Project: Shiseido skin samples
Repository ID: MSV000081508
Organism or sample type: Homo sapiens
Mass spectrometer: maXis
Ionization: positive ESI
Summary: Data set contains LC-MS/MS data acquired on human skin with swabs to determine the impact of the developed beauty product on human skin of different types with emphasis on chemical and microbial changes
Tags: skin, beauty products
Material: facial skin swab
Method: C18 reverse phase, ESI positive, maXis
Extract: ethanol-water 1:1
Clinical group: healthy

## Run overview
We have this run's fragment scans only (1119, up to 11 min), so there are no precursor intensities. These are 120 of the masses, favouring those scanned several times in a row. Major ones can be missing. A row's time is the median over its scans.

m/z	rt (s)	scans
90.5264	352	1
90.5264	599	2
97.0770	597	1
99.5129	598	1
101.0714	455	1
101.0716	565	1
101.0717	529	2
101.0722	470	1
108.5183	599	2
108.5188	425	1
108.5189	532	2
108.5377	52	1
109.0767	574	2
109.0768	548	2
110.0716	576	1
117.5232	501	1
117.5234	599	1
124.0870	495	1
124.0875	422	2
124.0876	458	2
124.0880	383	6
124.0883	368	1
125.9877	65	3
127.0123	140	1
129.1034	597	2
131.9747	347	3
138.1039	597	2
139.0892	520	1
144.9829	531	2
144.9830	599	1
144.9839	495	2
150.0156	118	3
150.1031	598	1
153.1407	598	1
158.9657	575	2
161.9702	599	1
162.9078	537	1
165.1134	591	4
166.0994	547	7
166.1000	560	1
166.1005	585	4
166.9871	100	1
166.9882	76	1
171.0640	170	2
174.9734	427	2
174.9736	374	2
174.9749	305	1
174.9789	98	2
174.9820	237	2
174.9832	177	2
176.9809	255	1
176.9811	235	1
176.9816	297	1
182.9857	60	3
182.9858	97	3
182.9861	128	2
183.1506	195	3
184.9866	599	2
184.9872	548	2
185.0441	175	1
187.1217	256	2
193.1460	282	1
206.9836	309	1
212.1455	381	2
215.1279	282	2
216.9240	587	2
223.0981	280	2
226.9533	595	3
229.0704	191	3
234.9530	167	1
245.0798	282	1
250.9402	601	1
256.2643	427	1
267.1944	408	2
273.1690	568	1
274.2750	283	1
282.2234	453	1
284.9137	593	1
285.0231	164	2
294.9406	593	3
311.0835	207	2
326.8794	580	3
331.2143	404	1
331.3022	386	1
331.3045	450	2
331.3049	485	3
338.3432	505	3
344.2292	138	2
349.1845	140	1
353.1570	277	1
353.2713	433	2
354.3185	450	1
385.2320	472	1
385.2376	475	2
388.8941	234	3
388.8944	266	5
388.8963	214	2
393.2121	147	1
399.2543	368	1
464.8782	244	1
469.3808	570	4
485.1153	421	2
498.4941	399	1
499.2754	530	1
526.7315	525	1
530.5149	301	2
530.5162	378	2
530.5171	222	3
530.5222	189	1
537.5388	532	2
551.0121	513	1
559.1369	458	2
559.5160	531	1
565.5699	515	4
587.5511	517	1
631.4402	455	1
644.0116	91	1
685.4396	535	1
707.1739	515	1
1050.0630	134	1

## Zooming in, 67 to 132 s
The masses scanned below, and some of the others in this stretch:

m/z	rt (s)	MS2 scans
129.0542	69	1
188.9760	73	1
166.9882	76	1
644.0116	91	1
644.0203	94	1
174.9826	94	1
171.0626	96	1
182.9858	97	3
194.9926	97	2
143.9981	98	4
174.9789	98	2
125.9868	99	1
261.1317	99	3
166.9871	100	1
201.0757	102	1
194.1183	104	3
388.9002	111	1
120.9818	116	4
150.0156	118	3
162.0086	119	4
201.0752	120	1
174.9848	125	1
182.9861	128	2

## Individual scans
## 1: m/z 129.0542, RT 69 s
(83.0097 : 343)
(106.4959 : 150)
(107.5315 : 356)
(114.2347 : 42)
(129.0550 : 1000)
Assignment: Tentative composition C6H9O3+. A better scan would help confirm this.

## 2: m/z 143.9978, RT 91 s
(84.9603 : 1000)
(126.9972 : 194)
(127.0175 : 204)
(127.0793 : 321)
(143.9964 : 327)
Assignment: Reads as inorganic or metal-containing ion. A better scan would help confirm this. (p = 0.75)

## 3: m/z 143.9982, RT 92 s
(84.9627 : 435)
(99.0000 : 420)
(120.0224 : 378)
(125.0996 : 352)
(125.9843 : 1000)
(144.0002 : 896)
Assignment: Reads as inorganic or metal-containing ion. A better scan would help confirm this. (p = 0.70)

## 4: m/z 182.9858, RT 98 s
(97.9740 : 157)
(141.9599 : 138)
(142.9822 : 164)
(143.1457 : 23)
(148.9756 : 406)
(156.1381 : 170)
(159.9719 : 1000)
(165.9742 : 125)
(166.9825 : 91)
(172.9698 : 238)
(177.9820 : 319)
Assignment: Reads as inorganic or metal-containing ion. A better scan would help confirm this. (p = 0.78)

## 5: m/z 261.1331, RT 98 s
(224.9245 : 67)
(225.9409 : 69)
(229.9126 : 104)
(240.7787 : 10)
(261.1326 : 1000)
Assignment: Tentative composition C10H22NaO6+. This ion alone may not settle the call.

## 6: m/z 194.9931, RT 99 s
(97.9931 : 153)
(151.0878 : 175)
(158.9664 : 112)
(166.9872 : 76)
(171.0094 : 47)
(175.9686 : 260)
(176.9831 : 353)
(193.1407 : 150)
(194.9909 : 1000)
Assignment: Reads as inorganic or metal-containing ion. A better scan would help confirm this. (p = 0.72)

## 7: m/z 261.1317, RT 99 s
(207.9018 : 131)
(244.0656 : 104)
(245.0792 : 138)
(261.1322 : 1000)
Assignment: Tentative composition C10H22NaO6+. This ion alone may not settle the call.

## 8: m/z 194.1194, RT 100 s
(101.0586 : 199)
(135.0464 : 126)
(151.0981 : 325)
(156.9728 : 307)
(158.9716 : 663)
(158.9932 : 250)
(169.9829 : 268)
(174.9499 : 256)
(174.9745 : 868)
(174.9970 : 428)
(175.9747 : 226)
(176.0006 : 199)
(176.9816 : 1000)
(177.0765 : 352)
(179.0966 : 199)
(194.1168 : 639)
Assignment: Tentative composition C11H16NO2+. A better scan would help confirm this. Much of the strong signal is not assigned to this ion.

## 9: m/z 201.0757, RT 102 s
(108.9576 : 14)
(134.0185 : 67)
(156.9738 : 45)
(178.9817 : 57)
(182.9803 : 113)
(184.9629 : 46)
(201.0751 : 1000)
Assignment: Reads as inorganic or metal-containing ion. A better scan would help confirm this. (p = 0.78)

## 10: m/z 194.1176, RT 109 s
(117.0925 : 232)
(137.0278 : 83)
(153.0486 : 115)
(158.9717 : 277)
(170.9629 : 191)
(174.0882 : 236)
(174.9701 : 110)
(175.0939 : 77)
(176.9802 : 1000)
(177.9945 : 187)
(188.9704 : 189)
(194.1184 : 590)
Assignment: Ion formula C11H16NO2+; adduct and structure open. A better scan would help confirm this. Much of the strong signal is not assigned to this ion.

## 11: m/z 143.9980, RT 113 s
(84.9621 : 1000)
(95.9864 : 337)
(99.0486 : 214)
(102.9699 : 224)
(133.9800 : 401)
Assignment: Tentative composition C3H8Cl2NO+. A better scan would help confirm this.

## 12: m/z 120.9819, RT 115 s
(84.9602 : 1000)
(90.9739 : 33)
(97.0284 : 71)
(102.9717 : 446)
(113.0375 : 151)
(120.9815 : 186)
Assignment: Reads as inorganic or metal-containing ion. A better scan would help confirm this. (p = 0.76)

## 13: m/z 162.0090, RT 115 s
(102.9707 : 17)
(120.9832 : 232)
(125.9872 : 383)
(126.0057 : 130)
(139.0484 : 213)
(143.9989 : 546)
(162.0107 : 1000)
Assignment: Reads as inorganic or metal-containing ion. A better scan would help confirm this. (p = 0.71)

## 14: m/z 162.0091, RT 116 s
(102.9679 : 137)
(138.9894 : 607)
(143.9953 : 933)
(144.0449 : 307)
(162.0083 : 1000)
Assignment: Reads as inorganic or metal-containing ion. A better scan would help confirm this. (p = 0.76)

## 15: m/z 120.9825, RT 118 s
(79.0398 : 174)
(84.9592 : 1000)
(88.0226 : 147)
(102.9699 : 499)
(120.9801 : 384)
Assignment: Reads as inorganic or metal-containing ion. A better scan would help confirm this. (p = 0.70)

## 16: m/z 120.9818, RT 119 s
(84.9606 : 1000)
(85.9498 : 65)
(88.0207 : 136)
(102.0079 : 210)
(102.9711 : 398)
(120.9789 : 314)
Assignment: Reads as inorganic or metal-containing ion. A better scan would help confirm this. (p = 0.75)

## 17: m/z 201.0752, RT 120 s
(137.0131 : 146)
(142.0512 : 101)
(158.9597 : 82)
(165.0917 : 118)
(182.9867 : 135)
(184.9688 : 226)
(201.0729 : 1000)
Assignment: Reads as inorganic or metal-containing ion. A better scan would help confirm this. (p = 0.78)

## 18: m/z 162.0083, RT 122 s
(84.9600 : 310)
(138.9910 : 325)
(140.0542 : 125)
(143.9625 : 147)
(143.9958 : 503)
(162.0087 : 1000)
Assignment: Reads as inorganic or metal-containing ion. A better scan would help confirm this. (p = 0.75)

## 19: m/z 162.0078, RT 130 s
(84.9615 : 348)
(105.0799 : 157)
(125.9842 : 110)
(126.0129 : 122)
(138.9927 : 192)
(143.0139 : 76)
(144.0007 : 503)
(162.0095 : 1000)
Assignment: Reads as inorganic or metal-containing ion. (p = 0.80)

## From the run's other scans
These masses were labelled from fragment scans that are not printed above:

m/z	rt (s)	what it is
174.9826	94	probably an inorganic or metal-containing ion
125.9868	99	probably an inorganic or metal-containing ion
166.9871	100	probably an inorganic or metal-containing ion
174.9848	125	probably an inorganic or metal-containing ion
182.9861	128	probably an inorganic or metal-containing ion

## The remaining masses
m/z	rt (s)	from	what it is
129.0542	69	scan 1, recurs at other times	tentatively C6H9O3+ (perhaps background, or a peak's tail)
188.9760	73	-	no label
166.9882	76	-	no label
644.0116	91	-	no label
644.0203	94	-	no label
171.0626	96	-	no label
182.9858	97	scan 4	probably an inorganic or metal-containing ion
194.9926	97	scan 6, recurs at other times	probably an inorganic or metal-containing ion (perhaps background, or a peak's tail)
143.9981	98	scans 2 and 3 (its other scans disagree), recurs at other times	probably an inorganic or metal-containing ion (perhaps background, or a peak's tail)
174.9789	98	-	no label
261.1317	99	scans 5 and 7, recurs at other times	tentatively C10H22NaO6+ (perhaps background, or a peak's tail)
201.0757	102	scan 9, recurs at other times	probably an inorganic or metal-containing ion (perhaps background, or a peak's tail)
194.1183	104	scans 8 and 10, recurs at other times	tentatively C11H16NO2+ (the spectrum may be mixed) (perhaps background, or a peak's tail)
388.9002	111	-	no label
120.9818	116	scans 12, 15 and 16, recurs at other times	probably an inorganic or metal-containing ion (perhaps background, or a peak's tail)
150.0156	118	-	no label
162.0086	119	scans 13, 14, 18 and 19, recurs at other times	probably an inorganic or metal-containing ion (perhaps background, or a peak's tail)
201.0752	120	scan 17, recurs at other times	probably an inorganic or metal-containing ion (perhaps background, or a peak's tail)